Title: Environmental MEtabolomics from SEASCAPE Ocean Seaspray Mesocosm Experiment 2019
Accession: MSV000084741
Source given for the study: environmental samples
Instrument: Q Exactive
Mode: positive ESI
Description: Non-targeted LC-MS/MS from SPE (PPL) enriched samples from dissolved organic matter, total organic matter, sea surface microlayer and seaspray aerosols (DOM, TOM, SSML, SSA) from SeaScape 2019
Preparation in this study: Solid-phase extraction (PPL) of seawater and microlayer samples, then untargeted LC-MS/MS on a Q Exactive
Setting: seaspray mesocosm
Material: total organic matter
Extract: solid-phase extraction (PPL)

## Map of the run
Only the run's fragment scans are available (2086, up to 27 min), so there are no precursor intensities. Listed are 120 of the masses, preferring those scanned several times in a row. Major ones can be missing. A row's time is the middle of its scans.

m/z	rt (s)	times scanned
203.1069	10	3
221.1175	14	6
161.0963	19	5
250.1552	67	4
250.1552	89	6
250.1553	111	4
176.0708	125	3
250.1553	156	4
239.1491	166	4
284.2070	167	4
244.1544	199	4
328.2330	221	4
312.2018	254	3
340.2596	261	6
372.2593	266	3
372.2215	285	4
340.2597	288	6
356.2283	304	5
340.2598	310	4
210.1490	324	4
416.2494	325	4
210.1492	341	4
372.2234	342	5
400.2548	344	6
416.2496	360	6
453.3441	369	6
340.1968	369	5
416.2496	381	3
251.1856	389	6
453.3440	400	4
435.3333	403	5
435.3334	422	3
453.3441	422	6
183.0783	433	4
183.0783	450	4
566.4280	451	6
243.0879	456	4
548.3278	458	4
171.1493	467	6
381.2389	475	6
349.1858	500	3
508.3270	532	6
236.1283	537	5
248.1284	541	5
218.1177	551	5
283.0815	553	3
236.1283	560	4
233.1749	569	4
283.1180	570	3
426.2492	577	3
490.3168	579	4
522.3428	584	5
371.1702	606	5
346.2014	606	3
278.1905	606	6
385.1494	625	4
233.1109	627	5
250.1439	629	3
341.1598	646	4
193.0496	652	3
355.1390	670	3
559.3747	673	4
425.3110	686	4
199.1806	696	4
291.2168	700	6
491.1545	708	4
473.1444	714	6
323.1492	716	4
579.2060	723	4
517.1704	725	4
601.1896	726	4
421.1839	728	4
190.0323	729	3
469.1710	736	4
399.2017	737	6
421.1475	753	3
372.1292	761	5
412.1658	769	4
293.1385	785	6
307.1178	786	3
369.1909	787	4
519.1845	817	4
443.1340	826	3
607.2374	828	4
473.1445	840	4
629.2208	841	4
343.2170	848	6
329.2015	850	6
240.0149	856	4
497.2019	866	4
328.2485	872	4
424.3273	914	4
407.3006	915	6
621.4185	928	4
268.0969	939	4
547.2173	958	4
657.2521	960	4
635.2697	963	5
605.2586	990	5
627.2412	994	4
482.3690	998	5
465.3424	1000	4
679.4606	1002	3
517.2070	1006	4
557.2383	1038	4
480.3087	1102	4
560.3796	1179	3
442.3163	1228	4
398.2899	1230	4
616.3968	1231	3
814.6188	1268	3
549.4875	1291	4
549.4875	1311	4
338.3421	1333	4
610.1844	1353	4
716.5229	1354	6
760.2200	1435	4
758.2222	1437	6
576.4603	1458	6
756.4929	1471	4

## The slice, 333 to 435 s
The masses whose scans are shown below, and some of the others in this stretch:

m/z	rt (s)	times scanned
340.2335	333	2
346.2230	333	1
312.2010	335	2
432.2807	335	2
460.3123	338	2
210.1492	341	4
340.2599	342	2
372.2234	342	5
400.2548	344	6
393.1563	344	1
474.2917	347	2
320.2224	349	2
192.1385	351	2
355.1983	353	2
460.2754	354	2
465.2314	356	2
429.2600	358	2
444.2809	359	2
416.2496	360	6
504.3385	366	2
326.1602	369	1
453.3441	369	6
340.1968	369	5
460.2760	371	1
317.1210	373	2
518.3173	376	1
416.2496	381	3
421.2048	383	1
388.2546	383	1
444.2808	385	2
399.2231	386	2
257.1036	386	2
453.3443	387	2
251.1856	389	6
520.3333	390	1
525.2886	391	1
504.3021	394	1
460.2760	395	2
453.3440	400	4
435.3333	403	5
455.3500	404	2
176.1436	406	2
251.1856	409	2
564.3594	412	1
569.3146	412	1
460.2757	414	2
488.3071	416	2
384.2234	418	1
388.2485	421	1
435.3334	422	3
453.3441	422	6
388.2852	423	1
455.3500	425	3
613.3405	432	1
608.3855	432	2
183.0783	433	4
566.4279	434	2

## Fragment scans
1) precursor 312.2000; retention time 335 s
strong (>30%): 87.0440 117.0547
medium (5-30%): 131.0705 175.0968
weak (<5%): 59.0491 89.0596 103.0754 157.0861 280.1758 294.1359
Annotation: By mass alone: 87.0440 C4H7O2+.

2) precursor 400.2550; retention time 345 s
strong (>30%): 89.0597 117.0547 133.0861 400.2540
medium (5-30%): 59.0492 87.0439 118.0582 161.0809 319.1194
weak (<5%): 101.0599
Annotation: C17H38NO9+; most likely C17H34O9 as [M+NH4]+. No structure assigned. Confidence 0.86.
Ranked candidates for C17H34O9 [M+NH4]+: CCOCCOCCOCCOCCOCCOCCOCC(=O)OC, p=0.50 | CCOC(=O)CCOCCOCCOCCOCCOCCOCCO, p=0.14 | not listed, p=0.36
Peaks: 59.0492 = C3H7O+ | 87.0439 = C4H7O2+ | 89.0597 = C4H9O2+ | 101.0599 = C5H9O2+ | 117.0547 = C5H9O3+ | 133.0861 = C6H13O3+ | 161.0809 = C7H13O4+ | 400.2540 = C17H38NO9+ (precursor)

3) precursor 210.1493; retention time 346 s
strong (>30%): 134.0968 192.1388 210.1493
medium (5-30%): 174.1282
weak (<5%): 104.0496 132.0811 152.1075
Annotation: [M+H]+ of C12H19NO2, probably 1-[N-(2-hydroxypropyl)anilino]propan-2-ol, CC(O)CN(CC(C)O)c1ccccc1. Confidence 0.71.
Ranked candidates for C12H19NO2 [M+H]+: 1-[N-(2-hydroxypropyl)anilino]propan-2-ol, CC(O)CN(CC(C)O)c1ccccc1, p=0.71 | 1-[2-(2-hydroxypropylamino)phenyl]propan-2-ol, CC(O)CNc1ccccc1CC(C)O, p=0.04 | not listed, p=0.25
Peaks: 134.0968 = C9H12N+ loss of C3H8O2 | 174.1282 = C12H16N+ loss of 2 H2O | 192.1388 = C12H18NO+ loss of H2O | 210.1493 = C12H20NO2+ (precursor)

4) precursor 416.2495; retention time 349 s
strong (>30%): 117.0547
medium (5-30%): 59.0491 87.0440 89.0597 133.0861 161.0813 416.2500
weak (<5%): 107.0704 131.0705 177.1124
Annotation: [M+NH4]+ of C17H34O10, probably COC(=O)COCCOCCOCCOCCOCCOCCOCCO. Confidence 0.70.
Ranked candidates for C17H34O10 [M+NH4]+: COC(=O)COCCOCCOCCOCCOCCOCCOCCO, p=0.70 | O=C(O)CCOCCOCCOCCOCCOCCOCCOCCO, p=0.04 | not listed, p=0.26
Peaks: 59.0491 = C3H7O+ | 87.0440 = C4H7O2+ | 89.0597 = C4H9O2+ | 117.0547 = C5H9O3+ | 133.0861 = C6H13O3+ | 161.0813 = C7H13O4+ | 416.2500 = C17H38NO10+ (precursor)

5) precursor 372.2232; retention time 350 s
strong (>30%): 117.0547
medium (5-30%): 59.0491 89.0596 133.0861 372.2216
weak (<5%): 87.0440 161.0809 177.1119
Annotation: [M+NH4]+ of C15H30O9, probably COC(=O)COCCOCCOCCOCCOCCOCCO. Confidence 0.73.
Ranked candidates for C15H30O9 [M+NH4]+: COC(=O)COCCOCCOCCOCCOCCOCCO, p=0.73 | O=C(O)CCOCCOCCOCCOCCOCCOCCO, p=0.05 | not listed, p=0.22
Peaks: 59.0491 = C3H7O+ | 89.0596 = C4H9O2+ | 117.0547 = C5H9O3+ | 133.0861 = C6H13O3+ | 161.0809 = C7H13O4+ | 372.2216 = C15H34NO9+ (precursor)

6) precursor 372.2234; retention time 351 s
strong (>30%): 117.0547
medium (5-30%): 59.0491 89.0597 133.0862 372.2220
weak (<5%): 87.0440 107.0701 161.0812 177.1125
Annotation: [M+NH4]+ of C15H30O9, probably COC(=O)COCCOCCOCCOCCOCCOCCO. Confidence 0.73.
Ranked candidates for C15H30O9 [M+NH4]+: COC(=O)COCCOCCOCCOCCOCCOCCO, p=0.73 | O=C(O)CCOCCOCCOCCOCCOCCOCCO, p=0.05 | not listed, p=0.22
Peaks: 59.0491 = C3H7O+ | 89.0597 = C4H9O2+ | 117.0547 = C5H9O3+ | 133.0862 = C6H13O3+ | 161.0812 = C7H13O4+ | 372.2220 = C15H34NO9+ (precursor)

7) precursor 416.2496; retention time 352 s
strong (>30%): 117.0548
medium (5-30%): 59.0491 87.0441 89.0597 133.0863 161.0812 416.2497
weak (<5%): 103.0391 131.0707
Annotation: [M+NH4]+ of C17H34O10, probably COC(=O)COCCOCCOCCOCCOCCOCCOCCO. Confidence 0.70.
Ranked candidates for C17H34O10 [M+NH4]+: COC(=O)COCCOCCOCCOCCOCCOCCOCCO, p=0.70 | O=C(O)CCOCCOCCOCCOCCOCCOCCOCCO, p=0.04 | not listed, p=0.26
Peaks: 59.0491 = C3H7O+ | 87.0441 = C4H7O2+ | 89.0597 = C4H9O2+ | 117.0548 = C5H9O3+ | 133.0863 = C6H13O3+ | 161.0812 = C7H13O4+ | 416.2497 = C17H38NO10+ (precursor)

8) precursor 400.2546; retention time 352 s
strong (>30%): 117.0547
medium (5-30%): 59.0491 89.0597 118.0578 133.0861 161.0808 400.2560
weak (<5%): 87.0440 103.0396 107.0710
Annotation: C17H38NO9+; most likely C17H34O9 as [M+NH4]+. No structure assigned. Confidence 0.85.
Ranked candidates for C17H34O9 [M+NH4]+: CCOCCOCCOCCOCCOCCOCCOCC(=O)OC, p=0.50 | CCOC(=O)CCOCCOCCOCCOCCOCCOCCO, p=0.14 | not listed, p=0.36
Peaks: 59.0491 = C3H7O+ | 87.0440 = C4H7O2+ | 89.0597 = C4H9O2+ | 117.0547 = C5H9O3+ | 133.0861 = C6H13O3+ | 161.0808 = C7H13O4+ | 400.2560 = C17H38NO9+ (precursor)

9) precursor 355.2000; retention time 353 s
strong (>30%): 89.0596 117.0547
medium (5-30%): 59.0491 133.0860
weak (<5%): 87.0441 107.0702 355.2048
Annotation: By mass alone: 133.0860 C6H13O3+, 117.0547 C5H9O3+, 89.0596 C4H9O2+, 59.0491 C3H7O+. Possible markers: 89.0596 (polyethylene glycol unit).

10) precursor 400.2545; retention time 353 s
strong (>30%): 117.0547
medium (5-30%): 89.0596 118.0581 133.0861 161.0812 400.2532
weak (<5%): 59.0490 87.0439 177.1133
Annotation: C17H38NO9+; most likely C17H34O9 as [M+NH4]+. No structure assigned. Confidence 0.87. Likely class: Carboxylic acids and derivatives.
Ranked candidates for C17H34O9 [M+NH4]+: CCOCCOCCOCCOCCOCCOCCOCC(=O)OC, p=0.50 | CCOC(=O)CCOCCOCCOCCOCCOCCOCCO, p=0.14 | not listed, p=0.36
Peaks: 59.0490 = C3H7O+ | 89.0596 = C4H9O2+ | 117.0547 = C5H9O3+ | 133.0861 = C6H13O3+ | 161.0812 = C7H13O4+ | 400.2532 = C17H38NO9+ (precursor)

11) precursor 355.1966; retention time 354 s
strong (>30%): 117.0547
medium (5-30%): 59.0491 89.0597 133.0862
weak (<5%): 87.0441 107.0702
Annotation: [M+H]+ of C15H30O9; best candidate, uncertain: COC(=O)COCCOCCOCCOCCOCCOCCO. Confidence 0.62.
Ranked candidates for C15H30O9 [M+H]+: COC(=O)COCCOCCOCCOCCOCCOCCO, p=0.62 | not listed, p=0.38
Peaks: 59.0491 = C3H7O+ | 87.0441 = C4H7O2+ | 89.0597 = C4H9O2+ | 117.0547 = C5H9O3+ | 133.0862 = C6H13O3+

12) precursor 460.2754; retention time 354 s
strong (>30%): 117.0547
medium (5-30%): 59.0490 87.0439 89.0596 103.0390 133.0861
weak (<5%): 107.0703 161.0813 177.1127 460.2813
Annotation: [M+NH4]+ of C19H38O11, probably COC(=O)COCCOCCOCCOCCOCCOCCOCCOCCO. Confidence 0.73.
Ranked candidates for C19H38O11 [M+NH4]+: COC(=O)COCCOCCOCCOCCOCCOCCOCCOCCO, p=0.73 | O=C(O)CCOCCOCCOCCOCCOCCOCCOCCOCCO, p=0.05 | not listed, p=0.22
Peaks: 59.0490 = C3H7O+ | 87.0439 = C4H7O2+ | 89.0596 = C4H9O2+ | 103.0390 = C4H7O3+ | 117.0547 = C5H9O3+ | 133.0861 = C6H13O3+ | 161.0813 = C7H13O4+

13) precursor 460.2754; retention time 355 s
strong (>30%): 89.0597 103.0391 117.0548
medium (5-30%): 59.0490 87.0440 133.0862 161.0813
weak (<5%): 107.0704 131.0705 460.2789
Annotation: [M+NH4]+ of C19H38O11, probably COC(=O)COCCOCCOCCOCCOCCOCCOCCOCCO. Confidence 0.72. Likely class: Carboxylic acids and derivatives.
Ranked candidates for C19H38O11 [M+NH4]+: COC(=O)COCCOCCOCCOCCOCCOCCOCCOCCO, p=0.72 | O=C(O)CCOCCOCCOCCOCCOCCOCCOCCOCCO, p=0.05 | not listed, p=0.23
Peaks: 59.0490 = C3H7O+ | 87.0440 = C4H7O2+ | 89.0597 = C4H9O2+ | 103.0391 = C4H7O3+ | 107.0704 = C4H11O3+ | 117.0548 = C5H9O3+ | 133.0862 = C6H13O3+ | 161.0813 = C7H13O4+ | 460.2789 = C19H42NO11+ (precursor)

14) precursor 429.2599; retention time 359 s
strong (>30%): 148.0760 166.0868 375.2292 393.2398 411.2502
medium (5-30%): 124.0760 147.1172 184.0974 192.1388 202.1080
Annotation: C21H37N2O7+; most likely C21H36N2O7 as [M+H]+. No structure assigned. Confidence 0.96.
Peaks: 124.0760 = C7H10NO+ | 147.1172 = C11H15+ | 148.0760 = C9H10NO+ | 166.0868 = C9H12NO2+ | 184.0974 = C9H14NO3+ | 192.1388 = C12H18NO+ | 202.1080 = C9H16NO4+ | 411.2502 = C21H35N2O6+ loss of H2O

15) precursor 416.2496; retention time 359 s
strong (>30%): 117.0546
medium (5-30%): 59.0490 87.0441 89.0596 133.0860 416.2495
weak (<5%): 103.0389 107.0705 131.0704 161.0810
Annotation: [M+NH4]+ of C17H34O10, probably COC(=O)COCCOCCOCCOCCOCCOCCOCCO. Confidence 0.70. Likely class: Carboxylic acids and derivatives.
Ranked candidates for C17H34O10 [M+NH4]+: COC(=O)COCCOCCOCCOCCOCCOCCOCCO, p=0.70 | O=C(O)CCOCCOCCOCCOCCOCCOCCOCCO, p=0.04 | not listed, p=0.26
Peaks: 59.0490 = C3H7O+ | 87.0441 = C4H7O2+ | 89.0596 = C4H9O2+ | 117.0546 = C5H9O3+ | 133.0860 = C6H13O3+ | 161.0810 = C7H13O4+ | 416.2495 = C17H38NO10+ (precursor)

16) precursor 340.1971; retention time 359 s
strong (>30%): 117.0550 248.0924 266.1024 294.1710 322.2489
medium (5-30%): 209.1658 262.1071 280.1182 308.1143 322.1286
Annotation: By mass alone: 117.0550 C5H9O3+.

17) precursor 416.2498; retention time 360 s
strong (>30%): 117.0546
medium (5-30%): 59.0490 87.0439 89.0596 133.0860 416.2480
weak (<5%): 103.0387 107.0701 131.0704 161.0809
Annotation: [M+NH4]+ of C17H34O10, probably COC(=O)COCCOCCOCCOCCOCCOCCOCCO. Confidence 0.70.
Ranked candidates for C17H34O10 [M+NH4]+: COC(=O)COCCOCCOCCOCCOCCOCCOCCO, p=0.70 | O=C(O)CCOCCOCCOCCOCCOCCOCCOCCO, p=0.04 | not listed, p=0.26
Peaks: 59.0490 = C3H7O+ | 87.0439 = C4H7O2+ | 89.0596 = C4H9O2+ | 117.0546 = C5H9O3+ | 133.0860 = C6H13O3+ | 161.0809 = C7H13O4+ | 416.2480 = C17H38NO10+ (precursor)

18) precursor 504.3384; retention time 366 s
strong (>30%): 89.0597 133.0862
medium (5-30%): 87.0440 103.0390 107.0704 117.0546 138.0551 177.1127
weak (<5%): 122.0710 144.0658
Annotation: C22H50NO11+; most likely C22H46O11 as [M+NH4]+. No structure assigned. Confidence 0.86.
Ranked candidates for C22H46O11 [M+NH4]+: CCOCCOCCOCCOCCOCCOCCOCCOCCOCCOCCO, p=0.10 | OCCOCCOCCOCCOCCCCOCCOCCOCCOCCOCCO, p=0.07 | not listed, p=0.83
Peaks: 87.0440 = C4H7O2+ | 89.0597 = C4H9O2+ | 103.0390 = C4H7O3+ | 107.0704 = C4H11O3+ | 117.0546 = C5H9O3+ | 133.0862 = C6H13O3+ | 177.1127 = C8H17O4+

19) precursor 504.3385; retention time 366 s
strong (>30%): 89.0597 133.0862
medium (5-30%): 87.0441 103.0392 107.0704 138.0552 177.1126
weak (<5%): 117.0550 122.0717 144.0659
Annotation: C22H50NO11+; most likely C22H46O11 as [M+NH4]+. No structure assigned. Confidence 0.85. Likely class: Organooxygen compounds.
Ranked candidates for C22H46O11 [M+NH4]+: CCOCCOCCOCCOCCOCCOCCOCCOCCOCCOCCO, p=0.10 | OCCOCCOCCOCCOCCCCOCCOCCOCCOCCOCCO, p=0.07 | not listed, p=0.83
Peaks: 87.0441 = C4H7O2+ | 89.0597 = C4H9O2+ | 103.0392 = C4H7O3+ | 107.0704 = C4H11O3+ | 117.0550 = C5H9O3+ | 133.0862 = C6H13O3+ | 177.1126 = C8H17O4+

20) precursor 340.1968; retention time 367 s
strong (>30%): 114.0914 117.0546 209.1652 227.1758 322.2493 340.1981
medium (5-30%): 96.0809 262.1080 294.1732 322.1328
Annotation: Tentative composition C14H30NO8+. The call may need more than this one scan.

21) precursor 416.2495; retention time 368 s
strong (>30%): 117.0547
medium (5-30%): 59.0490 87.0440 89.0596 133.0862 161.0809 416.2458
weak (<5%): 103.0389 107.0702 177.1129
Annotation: [M+NH4]+ of C17H34O10, probably COC(=O)COCCOCCOCCOCCOCCOCCOCCO. Confidence 0.70.
Ranked candidates for C17H34O10 [M+NH4]+: COC(=O)COCCOCCOCCOCCOCCOCCOCCO, p=0.70 | O=C(O)CCOCCOCCOCCOCCOCCOCCOCCO, p=0.04 | not listed, p=0.26
Peaks: 59.0490 = C3H7O+ | 87.0440 = C4H7O2+ | 89.0596 = C4H9O2+ | 117.0547 = C5H9O3+ | 133.0862 = C6H13O3+ | 161.0809 = C7H13O4+ | 416.2458 = C17H38NO10+ (precursor)

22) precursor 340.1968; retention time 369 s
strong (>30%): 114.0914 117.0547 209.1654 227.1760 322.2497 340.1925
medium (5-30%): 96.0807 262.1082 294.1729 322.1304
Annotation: By mass alone: 117.0547 C5H9O3+, 114.0914 C6H12NO+, 96.0807 C6H10N+.

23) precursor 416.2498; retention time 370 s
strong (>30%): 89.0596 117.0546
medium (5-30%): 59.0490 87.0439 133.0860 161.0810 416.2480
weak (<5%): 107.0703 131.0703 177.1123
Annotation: [M+NH4]+ of C17H34O10, probably COC(=O)COCCOCCOCCOCCOCCOCCOCCO. Confidence 0.70. Likely class: Carboxylic acids and derivatives.
Ranked candidates for C17H34O10 [M+NH4]+: COC(=O)COCCOCCOCCOCCOCCOCCOCCO, p=0.70 | O=C(O)CCOCCOCCOCCOCCOCCOCCOCCO, p=0.04 | not listed, p=0.26
Peaks: 59.0490 = C3H7O+ | 87.0439 = C4H7O2+ | 89.0596 = C4H9O2+ | 117.0546 = C5H9O3+ | 133.0860 = C6H13O3+ | 161.0810 = C7H13O4+ | 416.2480 = C17H38NO10+ (precursor)

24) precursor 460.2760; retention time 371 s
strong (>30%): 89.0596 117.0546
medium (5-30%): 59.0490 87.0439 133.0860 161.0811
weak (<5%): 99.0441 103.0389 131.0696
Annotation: [M+NH4]+ of C19H38O11, probably COC(=O)COCCOCCOCCOCCOCCOCCOCCOCCO. Confidence 0.73.
Ranked candidates for C19H38O11 [M+NH4]+: COC(=O)COCCOCCOCCOCCOCCOCCOCCOCCO, p=0.73 | O=C(O)CCOCCOCCOCCOCCOCCOCCOCCOCCO, p=0.05 | not listed, p=0.22
Peaks: 59.0490 = C3H7O+ | 87.0439 = C4H7O2+ | 89.0596 = C4H9O2+ | 99.0441 = C5H7O2+ | 117.0546 = C5H9O3+ | 133.0860 = C6H13O3+ | 161.0811 = C7H13O4+

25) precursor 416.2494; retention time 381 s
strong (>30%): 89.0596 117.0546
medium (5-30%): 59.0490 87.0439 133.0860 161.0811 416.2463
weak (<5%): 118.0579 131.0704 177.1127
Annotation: [M+NH4]+ of C17H34O10, probably COC(=O)COCCOCCOCCOCCOCCOCCOCCO. Confidence 0.70.
Ranked candidates for C17H34O10 [M+NH4]+: COC(=O)COCCOCCOCCOCCOCCOCCOCCO, p=0.70 | O=C(O)CCOCCOCCOCCOCCOCCOCCOCCO, p=0.04 | not listed, p=0.26
Peaks: 59.0490 = C3H7O+ | 87.0439 = C4H7O2+ | 89.0596 = C4H9O2+ | 117.0546 = C5H9O3+ | 131.0704 = C6H11O3+ | 133.0860 = C6H13O3+ | 161.0811 = C7H13O4+ | 416.2463 = C17H38NO10+ (precursor)

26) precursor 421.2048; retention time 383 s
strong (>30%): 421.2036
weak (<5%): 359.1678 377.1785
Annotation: Appears at about the same time as scan 25, and the two masses fit one molecule, C17H34O10, as [M+NH4]+ there and [M+Na]+ here. [M+Na]+ of C17H34O10; best candidate, uncertain: COC(=O)COCCOCCOCCOCCOCCOCCOCCO. Another ion of the same compound would help confirm this. Confidence 0.65.
Peaks: 359.1678 = C15H28NaO8+ loss of C2H6O2 | 377.1785 = C15H30NaO9+ loss of C2H4O | 421.2036 = C17H34NaO10+ (precursor)

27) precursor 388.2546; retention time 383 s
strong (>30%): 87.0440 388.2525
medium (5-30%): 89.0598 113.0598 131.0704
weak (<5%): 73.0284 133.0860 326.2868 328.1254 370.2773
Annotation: [M+NH4]+ of C16H34O9; a weak lead is Octaethylene glycol, OCCOCCOCCOCCOCCOCCOCCOCCO or something close to it. Confidence 0.64.
Ranked candidates for C16H34O9 [M+NH4]+: Octaethylene glycol, OCCOCCOCCOCCOCCOCCOCCOCCO, p=0.32 | not listed, p=0.68
Peaks: 87.0440 = C4H7O2+ | 89.0598 = C4H9O2+ | 113.0598 = C6H9O2+ | 131.0704 = C6H11O3+ | 388.2525 = C16H38NO9+ (precursor)

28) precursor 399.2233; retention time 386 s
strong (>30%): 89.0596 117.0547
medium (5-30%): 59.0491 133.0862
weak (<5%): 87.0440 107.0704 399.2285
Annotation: [M+H]+ of C17H34O10; best candidate, uncertain: COC(=O)COCCOCCOCCOCCOCCOCCOCCO. Confidence 0.60.
Ranked candidates for C17H34O10 [M+H]+: COC(=O)COCCOCCOCCOCCOCCOCCOCCO, p=0.60 | O=C(O)CCOCCOCCOCCOCCOCCOCCOCCO, p=0.05 | not listed, p=0.35
Peaks: 59.0491 = C3H7O+ | 87.0440 = C4H7O2+ | 89.0596 = C4H9O2+ | 117.0547 = C5H9O3+ | 133.0862 = C6H13O3+

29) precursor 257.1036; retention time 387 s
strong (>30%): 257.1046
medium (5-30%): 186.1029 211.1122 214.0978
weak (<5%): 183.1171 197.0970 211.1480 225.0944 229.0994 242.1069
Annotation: [M+H]+ of C13H12N4O2, probably Lumiflavin, Cc1cc2nc3c(O)nc(=O)nc-3n(C)c2cc1C. This scan alone may not settle the call. Confidence 0.77.
Ranked candidates for C13H12N4O2 [M+H]+: Lumiflavin, Cc1cc2nc3c(O)nc(=O)nc-3n(C)c2cc1C, p=0.77 | not listed, p=0.23
Peaks: 186.1029 = C11H12N3+ loss of C2HNO2 | 214.0978 = C12H12N3O+ loss of HNCO | 257.1046 = C13H13N4O2+ (precursor)

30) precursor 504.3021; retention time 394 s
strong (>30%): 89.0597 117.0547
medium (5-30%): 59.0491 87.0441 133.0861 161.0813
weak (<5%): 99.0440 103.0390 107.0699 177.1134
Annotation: [M+NH4]+ of C21H42O12, probably COC(=O)COCCOCCOCCOCCOCCOCCOCCOCCOCCO. Confidence 0.79.
Ranked candidates for C21H42O12 [M+NH4]+: COC(=O)COCCOCCOCCOCCOCCOCCOCCOCCOCCO, p=0.79 | not listed, p=0.21
Peaks: 59.0491 = C3H7O+ | 87.0441 = C4H7O2+ | 89.0597 = C4H9O2+ | 117.0547 = C5H9O3+ | 133.0861 = C6H13O3+ | 161.0813 = C7H13O4+

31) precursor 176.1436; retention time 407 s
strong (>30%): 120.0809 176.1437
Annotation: The ion is C12H18N+. This scan alone may not settle the call. Confidence 0.96.
Peaks: 120.0809 = C8H10N+ loss of C4H8 | 176.1437 = C12H18N+ (precursor)

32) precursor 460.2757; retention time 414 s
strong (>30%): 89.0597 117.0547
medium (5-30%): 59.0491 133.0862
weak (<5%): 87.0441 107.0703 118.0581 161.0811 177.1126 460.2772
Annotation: [M+NH4]+ of C19H38O11, probably COC(=O)COCCOCCOCCOCCOCCOCCOCCOCCO. Confidence 0.73.
Ranked candidates for C19H38O11 [M+NH4]+: COC(=O)COCCOCCOCCOCCOCCOCCOCCOCCO, p=0.73 | O=C(O)CCOCCOCCOCCOCCOCCOCCOCCOCCO, p=0.05 | not listed, p=0.22
Peaks: 59.0491 = C3H7O+ | 87.0441 = C4H7O2+ | 89.0597 = C4H9O2+ | 117.0547 = C5H9O3+ | 133.0862 = C6H13O3+ | 161.0811 = C7H13O4+ | 460.2772 = C19H42NO11+ (precursor)

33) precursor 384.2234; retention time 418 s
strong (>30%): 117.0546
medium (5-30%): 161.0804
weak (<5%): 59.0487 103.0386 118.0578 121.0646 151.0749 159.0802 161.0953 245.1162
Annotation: [M+NH4]+ of C16H30O9; best candidate, uncertain: CCOC(=O)CCOCCOCCOCCOCCOCC(=O)OC. Confidence 0.62.
Ranked candidates for C16H30O9 [M+NH4]+: CCOC(=O)CCOCCOCCOCCOCCOCC(=O)OC, p=0.62 | not listed, p=0.38
Peaks: 59.0487 = C3H7O+ | 117.0546 = C5H9O3+ | 161.0804 = C7H13O4+

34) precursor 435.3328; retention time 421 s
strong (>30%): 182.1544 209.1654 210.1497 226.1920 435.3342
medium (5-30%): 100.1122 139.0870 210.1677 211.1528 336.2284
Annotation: C24H43N4O3+; most likely C24H42N4O3 as [M+H]+. No structure assigned. Confidence 0.75.
Peaks: 100.1122 = C6H14N+ | 139.0870 = C7H11N2O+ | 182.1544 = C11H20NO+ | 209.1654 = C12H21N2O+ | 210.1497 = C12H20NO2+ | 226.1920 = C12H24N3O+ | 336.2284 = C18H30N3O3+ loss of C6H13N | 435.3342 = C24H43N4O3+ (precursor)

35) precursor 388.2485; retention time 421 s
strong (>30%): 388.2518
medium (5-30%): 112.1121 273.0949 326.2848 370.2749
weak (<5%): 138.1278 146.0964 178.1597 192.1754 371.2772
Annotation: By mass alone: 146.0964 C10H12N+, 138.1278 C9H16N+, 112.1121 C7H14N+.

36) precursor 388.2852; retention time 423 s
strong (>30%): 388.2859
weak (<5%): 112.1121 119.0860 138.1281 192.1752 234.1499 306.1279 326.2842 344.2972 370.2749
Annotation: The ion is C24H38NO3+. Confidence 1.00.
Peaks: 112.1121 = C7H14N+ | 119.0860 = C9H11+ | 138.1281 = C9H16N+ | 192.1752 = C13H22N+ | 326.2842 = C23H36N+ loss of CH2O3 | 370.2749 = C24H36NO2+ loss of H2O | 388.2859 = C24H38NO3+ (precursor)

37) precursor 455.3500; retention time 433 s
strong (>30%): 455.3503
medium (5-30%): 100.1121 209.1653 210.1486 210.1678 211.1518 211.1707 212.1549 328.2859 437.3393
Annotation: Neutral losses: H2O to 437.3393. By mass alone: 100.1121 C6H14N+.

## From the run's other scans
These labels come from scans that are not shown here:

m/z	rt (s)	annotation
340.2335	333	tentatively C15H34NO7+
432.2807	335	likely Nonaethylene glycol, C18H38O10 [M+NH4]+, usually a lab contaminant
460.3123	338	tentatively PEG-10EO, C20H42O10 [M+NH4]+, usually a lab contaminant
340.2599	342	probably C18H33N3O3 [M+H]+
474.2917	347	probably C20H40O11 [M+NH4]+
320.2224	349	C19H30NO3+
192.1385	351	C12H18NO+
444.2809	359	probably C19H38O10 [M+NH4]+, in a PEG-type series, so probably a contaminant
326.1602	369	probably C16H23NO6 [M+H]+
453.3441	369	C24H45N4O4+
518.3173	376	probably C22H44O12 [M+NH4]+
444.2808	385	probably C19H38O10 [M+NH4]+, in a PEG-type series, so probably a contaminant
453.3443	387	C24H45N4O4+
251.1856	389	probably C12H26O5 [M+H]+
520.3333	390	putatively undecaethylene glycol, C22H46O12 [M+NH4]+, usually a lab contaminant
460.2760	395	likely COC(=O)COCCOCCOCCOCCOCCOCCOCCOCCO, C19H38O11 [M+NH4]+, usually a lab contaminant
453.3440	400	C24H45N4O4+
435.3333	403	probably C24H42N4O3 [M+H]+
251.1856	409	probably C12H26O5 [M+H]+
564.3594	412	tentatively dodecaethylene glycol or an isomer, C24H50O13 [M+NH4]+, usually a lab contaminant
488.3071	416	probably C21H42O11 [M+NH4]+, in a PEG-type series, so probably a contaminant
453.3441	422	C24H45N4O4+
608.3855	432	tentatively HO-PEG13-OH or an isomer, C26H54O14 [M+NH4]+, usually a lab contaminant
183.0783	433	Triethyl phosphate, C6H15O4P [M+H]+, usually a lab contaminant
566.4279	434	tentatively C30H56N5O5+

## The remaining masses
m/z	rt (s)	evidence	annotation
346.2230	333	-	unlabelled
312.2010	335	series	probably an ethoxylated polymer, one of a series with steps of C2H4O
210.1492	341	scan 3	likely 1-[N-(2-hydroxypropyl)anilino]propan-2-ol, C12H19NO2 [M+H]+, usually a lab contaminant
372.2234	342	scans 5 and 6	likely COC(=O)COCCOCCOCCOCCOCCOCCO, C15H30O9 [M+NH4]+, usually a lab contaminant
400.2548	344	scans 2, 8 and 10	probably C17H34O9 [M+NH4]+, in a PEG-type series, so probably a contaminant
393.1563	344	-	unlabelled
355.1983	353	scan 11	tentatively COC(=O)COCCOCCOCCOCCOCCOCCO, C15H30O9 [M+H]+, usually a lab contaminant
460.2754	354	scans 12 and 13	likely COC(=O)COCCOCCOCCOCCOCCOCCOCCOCCO, C19H38O11 [M+NH4]+, usually a lab contaminant
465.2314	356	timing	probably [M+Na]+ of the molecule that gives 460.2754 (likely COC(=O)COCCOCCOCCOCCOCCOCCOCCOCCO), usually a lab contaminant
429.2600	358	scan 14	probably C21H36N2O7 [M+H]+
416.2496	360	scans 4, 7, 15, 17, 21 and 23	likely COC(=O)COCCOCCOCCOCCOCCOCCOCCO, C17H34O10 [M+NH4]+, usually a lab contaminant
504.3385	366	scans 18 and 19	probably C22H46O11 [M+NH4]+, in a PEG-type series, so probably a contaminant
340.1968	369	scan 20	tentatively C14H30NO8+
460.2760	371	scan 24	likely COC(=O)COCCOCCOCCOCCOCCOCCOCCOCCO, C19H38O11 [M+NH4]+, usually a lab contaminant
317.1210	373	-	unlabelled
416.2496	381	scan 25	likely COC(=O)COCCOCCOCCOCCOCCOCCOCCO, C17H34O10 [M+NH4]+, usually a lab contaminant
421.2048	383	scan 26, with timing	probably [M+Na]+ of the molecule that gives 416.2496 (likely COC(=O)COCCOCCOCCOCCOCCOCCOCCO), usually a lab contaminant
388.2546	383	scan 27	tentatively Octaethylene glycol or an isomer, C16H34O9 [M+NH4]+, usually a lab contaminant
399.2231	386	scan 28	tentatively COC(=O)COCCOCCOCCOCCOCCOCCOCCO, C17H34O10 [M+H]+, usually a lab contaminant
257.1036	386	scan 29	likely Lumiflavin, C13H12N4O2 [M+H]+
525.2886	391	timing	probably [M+Na]+ of the molecule that gives 520.3333 (putatively undecaethylene glycol), usually a lab contaminant
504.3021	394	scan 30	likely COC(=O)COCCOCCOCCOCCOCCOCCOCCOCCOCCO, C21H42O12 [M+NH4]+, usually a lab contaminant
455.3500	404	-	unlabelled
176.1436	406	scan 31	probably C12H18N+
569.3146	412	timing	probably [M+Na]+ of the molecule that gives 564.3594 (tentatively dodecaethylene glycol or an isomer), usually a lab contaminant
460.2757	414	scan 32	likely COC(=O)COCCOCCOCCOCCOCCOCCOCCOCCO, C19H38O11 [M+NH4]+, usually a lab contaminant
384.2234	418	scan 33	tentatively CCOC(=O)CCOCCOCCOCCOCCOCC(=O)OC, C16H30O9 [M+NH4]+, usually a lab contaminant
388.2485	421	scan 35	unlabelled
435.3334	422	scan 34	probably C24H42N4O3 [M+H]+
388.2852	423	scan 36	C24H38NO3+
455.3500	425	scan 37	unlabelled
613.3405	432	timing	probably [M+Na]+ of the molecule that gives 608.3855 (tentatively HO-PEG13-OH or an isomer), usually a lab contaminant

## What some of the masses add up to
- At 354 s, 2 masses probably come from one molecule, likely COC(=O)COCCOCCOCCOCCOCCOCCOCCOCCO (C19H38O11), usually a lab contaminant: 460.2754 [M+NH4]+ and 465.2314 [M+Na]+.
- At 381 s, 2 masses probably come from one molecule, likely COC(=O)COCCOCCOCCOCCOCCOCCOCCO (C17H34O10), usually a lab contaminant: 416.2496 [M+NH4]+ and 421.2048 [M+Na]+.
- At 390 s, 2 masses probably come from one molecule, putatively undecaethylene glycol (C22H46O12), usually a lab contaminant: 520.3333 [M+NH4]+ and 525.2886 [M+Na]+.
- At 412 s, 2 masses probably come from one molecule, tentatively dodecaethylene glycol or an isomer (C24H50O13), usually a lab contaminant: 564.3594 [M+NH4]+ and 569.3146 [M+Na]+.
- At 432 s, 2 masses probably come from one molecule, tentatively HO-PEG13-OH or an isomer (C26H54O14), usually a lab contaminant: 608.3855 [M+NH4]+ and 613.3405 [M+Na]+.